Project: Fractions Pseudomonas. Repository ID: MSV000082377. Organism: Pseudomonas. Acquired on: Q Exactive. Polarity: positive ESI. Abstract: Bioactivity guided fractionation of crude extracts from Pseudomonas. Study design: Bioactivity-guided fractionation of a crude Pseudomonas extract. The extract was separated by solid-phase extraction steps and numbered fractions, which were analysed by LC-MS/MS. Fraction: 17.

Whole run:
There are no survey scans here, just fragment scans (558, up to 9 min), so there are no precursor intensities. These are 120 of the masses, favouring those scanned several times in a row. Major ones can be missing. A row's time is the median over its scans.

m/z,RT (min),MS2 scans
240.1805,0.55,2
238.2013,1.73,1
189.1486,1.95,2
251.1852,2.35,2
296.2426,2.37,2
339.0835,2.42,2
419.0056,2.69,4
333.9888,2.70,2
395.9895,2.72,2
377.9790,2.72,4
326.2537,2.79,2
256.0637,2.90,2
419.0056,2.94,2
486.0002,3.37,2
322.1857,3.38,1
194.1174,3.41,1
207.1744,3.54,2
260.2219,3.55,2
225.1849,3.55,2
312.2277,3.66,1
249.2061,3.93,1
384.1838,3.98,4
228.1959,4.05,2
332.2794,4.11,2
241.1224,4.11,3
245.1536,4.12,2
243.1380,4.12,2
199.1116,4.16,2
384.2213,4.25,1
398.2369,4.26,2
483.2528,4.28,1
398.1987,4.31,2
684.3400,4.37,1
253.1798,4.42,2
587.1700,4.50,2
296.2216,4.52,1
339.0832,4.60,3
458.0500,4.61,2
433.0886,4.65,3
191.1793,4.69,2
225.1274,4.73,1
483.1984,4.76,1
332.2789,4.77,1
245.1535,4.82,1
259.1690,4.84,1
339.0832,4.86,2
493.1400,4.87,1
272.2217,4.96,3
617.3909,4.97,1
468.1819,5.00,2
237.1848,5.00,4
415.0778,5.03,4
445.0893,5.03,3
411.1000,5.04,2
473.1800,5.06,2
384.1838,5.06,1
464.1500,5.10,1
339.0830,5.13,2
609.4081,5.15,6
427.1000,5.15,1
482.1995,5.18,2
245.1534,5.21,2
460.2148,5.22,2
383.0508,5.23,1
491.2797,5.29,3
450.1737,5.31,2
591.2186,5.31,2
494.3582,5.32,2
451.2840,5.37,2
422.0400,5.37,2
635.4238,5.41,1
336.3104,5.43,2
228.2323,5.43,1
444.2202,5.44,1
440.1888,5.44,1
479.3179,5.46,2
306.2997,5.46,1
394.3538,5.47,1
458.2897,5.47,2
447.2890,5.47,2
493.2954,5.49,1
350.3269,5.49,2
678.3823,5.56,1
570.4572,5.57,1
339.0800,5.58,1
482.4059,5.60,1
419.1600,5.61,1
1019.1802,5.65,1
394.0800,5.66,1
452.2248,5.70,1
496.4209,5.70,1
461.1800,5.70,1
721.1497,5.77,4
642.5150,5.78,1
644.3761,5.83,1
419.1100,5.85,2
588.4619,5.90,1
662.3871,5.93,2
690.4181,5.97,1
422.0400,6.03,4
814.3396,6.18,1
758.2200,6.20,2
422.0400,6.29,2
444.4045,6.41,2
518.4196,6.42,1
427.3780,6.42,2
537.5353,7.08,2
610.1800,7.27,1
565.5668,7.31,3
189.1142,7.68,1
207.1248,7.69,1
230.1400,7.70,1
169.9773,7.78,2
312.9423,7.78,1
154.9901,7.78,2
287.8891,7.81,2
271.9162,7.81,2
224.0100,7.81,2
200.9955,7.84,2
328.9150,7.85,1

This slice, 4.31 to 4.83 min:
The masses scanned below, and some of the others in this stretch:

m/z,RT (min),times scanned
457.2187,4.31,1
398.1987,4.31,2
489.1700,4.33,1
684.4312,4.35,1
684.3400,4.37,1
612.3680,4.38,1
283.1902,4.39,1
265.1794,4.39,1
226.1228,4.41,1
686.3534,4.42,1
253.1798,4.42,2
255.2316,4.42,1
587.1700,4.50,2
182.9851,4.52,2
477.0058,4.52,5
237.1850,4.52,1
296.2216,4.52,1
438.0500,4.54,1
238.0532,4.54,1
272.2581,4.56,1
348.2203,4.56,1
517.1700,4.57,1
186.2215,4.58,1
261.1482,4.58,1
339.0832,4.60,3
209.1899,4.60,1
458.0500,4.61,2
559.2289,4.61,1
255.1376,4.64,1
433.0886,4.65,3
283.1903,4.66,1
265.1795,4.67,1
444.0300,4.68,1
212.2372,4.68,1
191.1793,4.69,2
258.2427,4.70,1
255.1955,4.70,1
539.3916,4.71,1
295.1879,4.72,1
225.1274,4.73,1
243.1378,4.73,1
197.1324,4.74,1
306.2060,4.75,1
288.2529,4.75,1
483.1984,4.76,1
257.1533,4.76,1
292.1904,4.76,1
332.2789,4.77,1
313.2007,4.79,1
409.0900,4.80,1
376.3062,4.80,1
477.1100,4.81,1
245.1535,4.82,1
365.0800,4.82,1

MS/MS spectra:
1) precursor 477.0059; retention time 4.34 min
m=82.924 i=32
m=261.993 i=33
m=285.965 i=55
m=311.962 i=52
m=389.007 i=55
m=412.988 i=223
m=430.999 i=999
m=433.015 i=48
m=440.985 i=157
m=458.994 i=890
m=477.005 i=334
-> Mass differences fit H2O to 458.994, 2 H2O to 440.985, CH2O2 to 430.999, CH2O2 + H2O to 412.988. Formula candidates: C19H13N2O9S2+, score 0.13. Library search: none.

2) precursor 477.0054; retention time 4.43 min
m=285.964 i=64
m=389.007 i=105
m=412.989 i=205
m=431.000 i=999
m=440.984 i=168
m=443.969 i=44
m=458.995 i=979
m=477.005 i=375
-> Mass differences fit H2O to 458.995, 2 H2O to 440.984, CH2O2 to 431.000, CH2O2 + H2O to 412.989. Formula candidates: C16H11F2N2O11S+, score 0.21. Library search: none.

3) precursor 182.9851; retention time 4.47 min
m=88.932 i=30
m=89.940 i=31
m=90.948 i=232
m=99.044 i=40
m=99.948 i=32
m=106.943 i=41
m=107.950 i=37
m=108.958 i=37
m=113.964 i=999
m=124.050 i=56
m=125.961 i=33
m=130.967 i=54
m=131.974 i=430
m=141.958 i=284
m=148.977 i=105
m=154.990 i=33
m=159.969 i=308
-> Reads as inorganic or metal-containing ion.

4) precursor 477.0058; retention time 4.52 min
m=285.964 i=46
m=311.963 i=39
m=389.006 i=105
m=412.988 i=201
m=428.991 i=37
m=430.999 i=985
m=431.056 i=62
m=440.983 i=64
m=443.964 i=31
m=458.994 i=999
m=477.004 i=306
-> Mass differences fit H2O to 458.994, CH2O2 to 430.999, CH2O2 + H2O to 412.988. Formula: undetermined. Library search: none.

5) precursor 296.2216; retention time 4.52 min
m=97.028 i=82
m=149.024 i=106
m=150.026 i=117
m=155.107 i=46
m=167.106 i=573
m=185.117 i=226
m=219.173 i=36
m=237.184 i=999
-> Composition C17H30NO3+; not identified further.
Fragment ions: m/z 97.028 C5H5O2+ | m/z 155.107 C9H15O2+ | m/z 167.106 C10H15O2+ | m/z 185.117 C10H17O3+ | m/z 237.184 C15H25O2+ loss of C2H5NO

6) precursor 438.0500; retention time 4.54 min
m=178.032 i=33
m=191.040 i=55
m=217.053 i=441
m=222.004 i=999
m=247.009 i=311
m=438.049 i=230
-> Formula candidates: C18H16NO10S+, score 0.57. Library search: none.

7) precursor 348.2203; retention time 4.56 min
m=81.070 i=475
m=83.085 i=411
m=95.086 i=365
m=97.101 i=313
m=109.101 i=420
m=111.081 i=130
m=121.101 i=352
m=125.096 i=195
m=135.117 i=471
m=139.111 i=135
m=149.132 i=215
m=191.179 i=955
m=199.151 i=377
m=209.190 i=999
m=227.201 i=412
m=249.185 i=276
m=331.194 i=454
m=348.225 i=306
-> Composition C17H34NO4S+; not identified further.
Fragment ions: m/z 81.070 C6H9+ | m/z 83.085 C6H11+ | m/z 95.086 C7H11+ | m/z 97.101 C7H13+ | m/z 109.101 C8H13+ | m/z 111.081 C7H11O+ | m/z 121.101 C9H13+ | m/z 125.096 C8H13O+ | m/z 135.117 C10H15+ | m/z 139.111 C9H15O+ | m/z 149.132 C11H17+ | m/z 191.179 C14H23+ | m/z 199.151 C12H23S+ | m/z 209.190 C14H25O+ | m/z 227.201 C14H27O2+ | m/z 249.185 C16H25O2+ | m/z 331.194 C17H31O4S+ loss of NH3

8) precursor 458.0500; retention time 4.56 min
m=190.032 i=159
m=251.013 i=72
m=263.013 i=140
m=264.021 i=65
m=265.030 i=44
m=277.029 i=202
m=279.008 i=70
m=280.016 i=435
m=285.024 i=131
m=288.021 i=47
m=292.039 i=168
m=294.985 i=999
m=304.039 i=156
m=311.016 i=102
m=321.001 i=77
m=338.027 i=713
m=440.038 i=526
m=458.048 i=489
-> Mass differences fit H2O to 440.038. Formula candidates: C16H16N3O11S+, score 0.39. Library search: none.

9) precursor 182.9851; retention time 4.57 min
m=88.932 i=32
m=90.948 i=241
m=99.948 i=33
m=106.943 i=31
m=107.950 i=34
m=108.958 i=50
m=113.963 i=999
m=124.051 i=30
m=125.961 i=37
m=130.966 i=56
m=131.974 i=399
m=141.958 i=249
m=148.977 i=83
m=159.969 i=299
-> Reads as inorganic or metal-containing ion.

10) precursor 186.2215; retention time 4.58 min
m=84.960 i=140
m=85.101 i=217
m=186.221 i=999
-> Composition C12H28N+; not identified further.
Fragment ions: m/z 85.101 C6H13+ | m/z 186.221 precursor

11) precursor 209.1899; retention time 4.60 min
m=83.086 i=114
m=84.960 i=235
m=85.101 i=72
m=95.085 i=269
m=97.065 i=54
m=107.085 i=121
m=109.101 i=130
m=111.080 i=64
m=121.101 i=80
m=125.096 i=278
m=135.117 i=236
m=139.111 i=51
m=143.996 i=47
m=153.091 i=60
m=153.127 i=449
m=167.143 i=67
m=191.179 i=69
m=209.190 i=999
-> Composition C14H25O+; not identified further.
Fragment ions: m/z 83.086 C6H11+ | m/z 85.101 C6H13+ | m/z 95.085 C7H11+ | m/z 97.065 C6H9O+ | m/z 107.085 C8H11+ | m/z 109.101 C8H13+ | m/z 111.080 C7H11O+ loss of C7H14 | m/z 121.101 C9H13+ loss of C5H12O | m/z 125.096 C8H13O+ loss of C6H12 | m/z 135.117 C10H15+ loss of C4H10O | m/z 139.111 C9H15O+ loss of C5H10 | m/z 153.127 C10H17O+ loss of C4H8 | m/z 167.143 C11H19O+ loss of C3H6 | m/z 191.179 C14H23+ loss of H2O

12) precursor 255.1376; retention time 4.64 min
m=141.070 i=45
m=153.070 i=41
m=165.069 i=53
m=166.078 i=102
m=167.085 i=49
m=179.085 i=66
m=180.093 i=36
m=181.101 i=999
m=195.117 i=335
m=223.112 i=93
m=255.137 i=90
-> Composition C17H19O2+; not identified further.
Fragment ions: m/z 141.070 C11H9+ | m/z 153.070 C12H9+ | m/z 165.069 C13H9+ loss of C4H10O2 | m/z 166.078 C13H10+• | m/z 167.085 C13H11+ loss of C4H8O2 | m/z 179.085 C14H11+ loss of C3H8O2 | m/z 181.101 C14H13+ loss of C3H6O2 | m/z 195.117 C15H15+ loss of C2H4O2 | m/z 223.112 C16H15O+ loss of CH4O | m/z 255.137 precursor

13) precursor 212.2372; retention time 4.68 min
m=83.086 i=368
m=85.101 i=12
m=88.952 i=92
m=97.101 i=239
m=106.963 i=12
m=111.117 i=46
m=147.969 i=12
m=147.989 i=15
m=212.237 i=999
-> Composition C14H30N+; not identified further.
Fragment ions: m/z 83.086 C6H11+ | m/z 97.101 C7H13+ | m/z 111.117 C8H15+ | m/z 212.237 precursor

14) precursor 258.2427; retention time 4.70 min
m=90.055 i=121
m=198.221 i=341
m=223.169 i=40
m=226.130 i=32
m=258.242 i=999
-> Ion C15H32NO2+, likely [M+H]+ of C15H31NO2; structure open.
Candidates for C15H31NO2 [M+H]+, with the chance of each: 3-(dodecylamino)propanoic acid, CCCCCCCCCCCCNCCC(=O)O, p=0.23 | none of these, p=0.77
Fragment ions: m/z 90.055 C3H8NO2+ | m/z 198.221 C13H28N+ loss of C2H4O2 | m/z 258.242 precursor

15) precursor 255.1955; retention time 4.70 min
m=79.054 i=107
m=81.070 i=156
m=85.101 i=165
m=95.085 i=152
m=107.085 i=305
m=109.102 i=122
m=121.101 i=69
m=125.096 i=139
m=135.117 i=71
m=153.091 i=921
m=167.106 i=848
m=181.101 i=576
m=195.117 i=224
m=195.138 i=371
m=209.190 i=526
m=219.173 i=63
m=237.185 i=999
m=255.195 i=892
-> Composition C15H27O3+; not identified further.
Fragment ions: m/z 79.054 C6H7+ | m/z 81.070 C6H9+ | m/z 85.101 C6H13+ | m/z 95.085 C7H11+ | m/z 107.085 C8H11+ | m/z 109.102 C8H13+ | m/z 121.101 C9H13+ | m/z 125.096 C8H13O+ | m/z 135.117 C10H15+ | m/z 153.091 C9H13O2+ | m/z 167.106 C10H15O2+ loss of C5H12O | m/z 195.138 C12H19O2+ loss of C3H8O | m/z 209.190 C14H25O+ loss of CH2O2 | m/z 219.173 C15H23O+ loss of 2 H2O | m/z 237.185 C15H25O2+ loss of H2O | m/z 255.195 precursor

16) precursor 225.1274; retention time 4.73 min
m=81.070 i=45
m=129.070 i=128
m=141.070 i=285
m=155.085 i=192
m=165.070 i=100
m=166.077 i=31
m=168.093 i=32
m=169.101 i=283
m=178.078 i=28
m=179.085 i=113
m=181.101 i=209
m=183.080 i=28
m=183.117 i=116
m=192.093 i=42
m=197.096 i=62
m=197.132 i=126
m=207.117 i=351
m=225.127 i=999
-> Composition C16H17O+; not identified further.
Fragment ions: m/z 81.070 C6H9+ | m/z 129.070 C10H9+ loss of C6H8O | m/z 141.070 C11H9+ loss of C5H8O | m/z 155.085 C12H11+ loss of C4H6O | m/z 165.070 C13H9+ loss of C3H8O | m/z 169.101 C13H13+ loss of C3H4O | m/z 179.085 C14H11+ loss of C2H6O | m/z 181.101 C14H13+ loss of C2H4O | m/z 183.080 C13H11O+ loss of C3H6 | m/z 183.117 C14H15+ loss of C2H2O | m/z 192.093 C15H12+• | m/z 197.096 C14H13O+ loss of C2H4 | m/z 197.132 C15H17+ loss of CO | m/z 207.117 C16H15+ loss of H2O | m/z 225.127 precursor

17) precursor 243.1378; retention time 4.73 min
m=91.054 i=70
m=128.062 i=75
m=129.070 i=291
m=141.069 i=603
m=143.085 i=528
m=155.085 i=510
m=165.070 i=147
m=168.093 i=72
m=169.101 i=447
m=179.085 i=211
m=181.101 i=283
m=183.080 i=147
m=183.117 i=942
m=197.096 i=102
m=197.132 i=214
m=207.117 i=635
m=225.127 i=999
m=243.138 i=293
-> Composition C16H19O2+; not identified further.
Candidates, with the chance of each: 6-[2-[(E)-3-hydroxybut-1-enyl]phenyl]hex-5-enoic acid, CC(O)C=Cc1ccccc1C=CCCCC(=O)O as [M+H-H2O]+, p=0.38 | O=C1CCC2(O1)C1CCC2Cc2ccccc2C1 as [M+H]+, p=0.04 | O=C(O)CCC1(O)C2CCC1Cc1ccccc1C2 as [M+H-H2O]+, p=0.03 | none of these, p=0.55
Fragment ions: m/z 91.054 C7H7+ | m/z 129.070 C10H9+ | m/z 141.069 C11H9+ | m/z 143.085 C11H11+ | m/z 155.085 C12H11+ loss of C4H8O2 | m/z 165.070 C13H9+ | m/z 169.101 C13H13+ loss of C3H6O2 | m/z 179.085 C14H11+ | m/z 181.101 C14H13+ loss of C2H6O2 | m/z 183.080 C13H11O+ loss of C3H8O | m/z 183.117 C14H15+ loss of C2H4O2 | m/z 197.096 C14H13O+ loss of C2H6O | m/z 197.132 C15H17+ loss of CH2O2 | m/z 207.117 C16H15+ loss of 2 H2O | m/z 225.127 C16H17O+ loss of H2O | m/z 243.138 precursor

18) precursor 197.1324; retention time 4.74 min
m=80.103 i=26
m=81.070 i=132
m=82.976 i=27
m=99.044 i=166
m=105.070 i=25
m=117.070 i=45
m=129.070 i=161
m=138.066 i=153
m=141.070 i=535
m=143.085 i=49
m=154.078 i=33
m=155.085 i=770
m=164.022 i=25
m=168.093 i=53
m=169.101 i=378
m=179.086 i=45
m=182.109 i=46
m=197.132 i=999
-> Composition C15H17+; not identified further.
Fragment ions: m/z 81.070 C6H9+ | m/z 117.070 C9H9+ loss of C6H8 | m/z 129.070 C10H9+ loss of C5H8 | m/z 141.070 C11H9+ loss of C4H8 | m/z 143.085 C11H11+ loss of C4H6 | m/z 155.085 C12H11+ loss of C3H6 | m/z 169.101 C13H13+ loss of C2H4 | m/z 197.132 precursor

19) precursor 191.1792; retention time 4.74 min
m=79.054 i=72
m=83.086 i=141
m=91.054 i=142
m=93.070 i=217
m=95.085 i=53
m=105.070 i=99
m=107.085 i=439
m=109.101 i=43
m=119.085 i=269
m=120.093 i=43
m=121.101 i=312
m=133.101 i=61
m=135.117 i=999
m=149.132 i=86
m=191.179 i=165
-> Composition C14H23+; not identified further. May be an in-source fragment.
Fragment ions: m/z 79.054 C6H7+ | m/z 83.086 C6H11+ | m/z 91.054 C7H7+ | m/z 93.070 C7H9+ loss of C7H14 | m/z 95.085 C7H11+ loss of C7H12 | m/z 105.070 C8H9+ loss of C6H14 | m/z 107.085 C8H11+ loss of C6H12 | m/z 109.101 C8H13+ loss of C6H10 | m/z 119.085 C9H11+ loss of C5H12 | m/z 121.101 C9H13+ loss of C5H10 | m/z 133.101 C10H13+ loss of C4H10 | m/z 135.117 C10H15+ loss of C4H8 | m/z 149.132 C11H17+ loss of C3H6 | m/z 191.179 precursor

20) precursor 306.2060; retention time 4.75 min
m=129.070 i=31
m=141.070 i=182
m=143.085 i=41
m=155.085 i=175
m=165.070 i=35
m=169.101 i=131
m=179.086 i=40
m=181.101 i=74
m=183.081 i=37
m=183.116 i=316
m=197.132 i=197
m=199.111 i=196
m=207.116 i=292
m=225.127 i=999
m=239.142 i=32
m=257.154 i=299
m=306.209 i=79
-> Composition C18H28NO3+; not identified further.
Fragment ions: m/z 141.070 C11H9+ | m/z 143.085 C11H11+ | m/z 155.085 C12H11+ | m/z 197.132 C15H17+ | m/z 207.116 C16H15+ | m/z 225.127 C16H17O+ | m/z 257.154 C17H21O2+ | m/z 306.209 precursor

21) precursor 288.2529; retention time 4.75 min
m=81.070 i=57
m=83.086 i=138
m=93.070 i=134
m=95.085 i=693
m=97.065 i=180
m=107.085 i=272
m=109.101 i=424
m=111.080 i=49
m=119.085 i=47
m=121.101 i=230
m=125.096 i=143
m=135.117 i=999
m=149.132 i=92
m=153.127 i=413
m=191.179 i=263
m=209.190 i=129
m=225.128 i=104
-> Composition C16H34NO3+; not identified further.
Fragment ions: m/z 81.070 C6H9+ | m/z 83.086 C6H11+ | m/z 93.070 C7H9+ | m/z 95.085 C7H11+ | m/z 97.065 C6H9O+ | m/z 107.085 C8H11+ | m/z 109.101 C8H13+ | m/z 111.080 C7H11O+ | m/z 119.085 C9H11+ | m/z 121.101 C9H13+ | m/z 125.096 C8H13O+ | m/z 135.117 C10H15+ | m/z 149.132 C11H17+ | m/z 153.127 C10H17O+ | m/z 191.179 C14H23+ | m/z 209.190 C14H25O+

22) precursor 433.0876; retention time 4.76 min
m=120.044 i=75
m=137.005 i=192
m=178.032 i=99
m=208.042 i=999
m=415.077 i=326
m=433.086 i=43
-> Ion C20H21N2O5S2+, likely [M+H]+ of C20H20N2O5S2; structure open.
Fragment ions: m/z 120.044 C7H6NO+ | m/z 137.005 C7H5OS+ | m/z 178.032 C9H8NOS+ | m/z 208.042 C10H10NO2S+ | m/z 415.077 C20H19N2O4S2+ loss of H2O | m/z 433.086 precursor

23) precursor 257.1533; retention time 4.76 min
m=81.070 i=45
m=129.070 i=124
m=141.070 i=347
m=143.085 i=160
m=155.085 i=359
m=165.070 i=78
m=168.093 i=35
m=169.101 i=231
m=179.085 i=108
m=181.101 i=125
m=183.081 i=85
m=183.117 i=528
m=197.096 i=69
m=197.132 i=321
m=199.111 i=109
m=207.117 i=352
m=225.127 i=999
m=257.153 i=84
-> Composition C17H21O2+; not identified further.
Fragment ions: m/z 81.070 C6H9+ | m/z 129.070 C10H9+ | m/z 141.070 C11H9+ | m/z 143.085 C11H11+ | m/z 155.085 C12H11+ | m/z 169.101 C13H13+ loss of C4H8O2 | m/z 179.085 C14H11+ | m/z 181.101 C14H13+ loss of C3H8O2 | m/z 183.081 C13H11O+ loss of C4H10O | m/z 183.117 C14H15+ loss of C3H6O2 | m/z 197.096 C14H13O+ loss of C3H8O | m/z 197.132 C15H17+ loss of C2H4O2 | m/z 199.111 C14H15O+ loss of C3H6O | m/z 207.117 C16H15+ | m/z 225.127 C16H17O+ loss of CH4O | m/z 257.153 precursor

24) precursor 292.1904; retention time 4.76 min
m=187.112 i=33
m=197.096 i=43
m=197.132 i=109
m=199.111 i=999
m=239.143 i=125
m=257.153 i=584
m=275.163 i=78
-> Composition C17H26NO3+; not identified further.
Fragment ions: m/z 197.096 C14H13O+ | m/z 197.132 C15H17+ | m/z 199.111 C14H15O+ | m/z 239.143 C17H19O+ loss of 2 H2O + NH3 | m/z 257.153 C17H21O2+ loss of H2O + NH3 | m/z 275.163 C17H23O3+ loss of NH3

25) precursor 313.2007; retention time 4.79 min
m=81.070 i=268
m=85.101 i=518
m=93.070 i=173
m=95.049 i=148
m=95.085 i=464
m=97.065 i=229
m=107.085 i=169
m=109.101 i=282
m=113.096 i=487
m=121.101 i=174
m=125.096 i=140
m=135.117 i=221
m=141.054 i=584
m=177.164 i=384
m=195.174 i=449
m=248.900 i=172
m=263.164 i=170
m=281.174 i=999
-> Ion C17H29O5+, likely [M+H]+ of C17H28O5; structure open.
Fragment ions: m/z 81.070 C6H9+ | m/z 85.101 C6H13+ | m/z 93.070 C7H9+ | m/z 95.049 C6H7O+ | m/z 95.085 C7H11+ | m/z 97.065 C6H9O+ | m/z 107.085 C8H11+ | m/z 109.101 C8H13+ | m/z 113.096 C7H13O+ | m/z 121.101 C9H13+ | m/z 125.096 C8H13O+ | m/z 135.117 C10H15+ | m/z 141.054 C7H9O3+ | m/z 177.164 C13H21+ | m/z 195.174 C13H23O+ | m/z 263.164 C16H23O3+ | m/z 281.174 C16H25O4+ loss of CH4O

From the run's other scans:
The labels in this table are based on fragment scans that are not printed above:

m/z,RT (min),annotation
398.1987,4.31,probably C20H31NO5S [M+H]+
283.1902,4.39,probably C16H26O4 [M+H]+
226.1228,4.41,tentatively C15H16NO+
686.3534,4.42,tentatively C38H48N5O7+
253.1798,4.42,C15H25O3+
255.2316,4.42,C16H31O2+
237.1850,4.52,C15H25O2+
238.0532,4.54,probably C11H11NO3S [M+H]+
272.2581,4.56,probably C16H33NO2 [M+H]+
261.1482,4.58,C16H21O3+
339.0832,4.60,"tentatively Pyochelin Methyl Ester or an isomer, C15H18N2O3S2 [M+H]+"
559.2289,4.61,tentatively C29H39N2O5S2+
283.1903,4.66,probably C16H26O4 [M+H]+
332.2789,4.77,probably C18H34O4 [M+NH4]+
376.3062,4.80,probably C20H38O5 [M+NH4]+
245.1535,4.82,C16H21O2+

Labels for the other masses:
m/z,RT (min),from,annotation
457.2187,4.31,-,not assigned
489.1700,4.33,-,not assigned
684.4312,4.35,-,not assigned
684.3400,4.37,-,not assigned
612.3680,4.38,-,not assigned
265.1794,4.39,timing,probably [M+H-H2O]+ of the molecule that gives 283.1902 (C16H26O4)
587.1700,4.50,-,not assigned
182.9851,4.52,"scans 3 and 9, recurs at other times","probably an inorganic or metal-containing ion (perhaps background, or a peak's tail)"
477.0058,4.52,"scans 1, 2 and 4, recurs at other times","not assigned (perhaps background, or a peak's tail)"
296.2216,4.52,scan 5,C17H30NO3+
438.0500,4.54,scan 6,not assigned
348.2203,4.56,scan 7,C17H34NO4S+
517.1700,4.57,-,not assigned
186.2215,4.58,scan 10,C12H28N+
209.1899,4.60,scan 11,C14H25O+
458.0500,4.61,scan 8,not assigned
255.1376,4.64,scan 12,C17H19O2+
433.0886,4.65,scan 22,probably C20H20N2O5S2 [M+H]+
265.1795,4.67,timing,probably [M+H-H2O]+ of the molecule that gives 283.1903 (C16H26O4)
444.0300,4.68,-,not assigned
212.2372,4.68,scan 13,C14H30N+
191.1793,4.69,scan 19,C14H23+
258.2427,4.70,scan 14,probably C15H31NO2 [M+H]+
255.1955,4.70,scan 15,C15H27O3+
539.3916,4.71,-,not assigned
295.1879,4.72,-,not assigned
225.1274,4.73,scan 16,C16H17O+
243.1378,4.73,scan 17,C16H19O2+
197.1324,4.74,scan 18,C15H17+
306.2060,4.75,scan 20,C18H28NO3+
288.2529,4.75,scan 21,C16H34NO3+
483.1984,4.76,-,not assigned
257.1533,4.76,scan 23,C17H21O2+
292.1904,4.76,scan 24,C17H26NO3+
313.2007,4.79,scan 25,probably C17H28O5 [M+H]+
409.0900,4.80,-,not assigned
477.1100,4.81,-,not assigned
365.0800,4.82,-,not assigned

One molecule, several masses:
- At 4.39 min, 2 masses probably come from one molecule, C16H26O4: 283.1902 [M+H]+ and 265.1794 [M+H-H2O]+.
- At 4.66 min, 2 masses probably come from one molecule, C16H26O4: 283.1903 [M+H]+ and 265.1795 [M+H-H2O]+.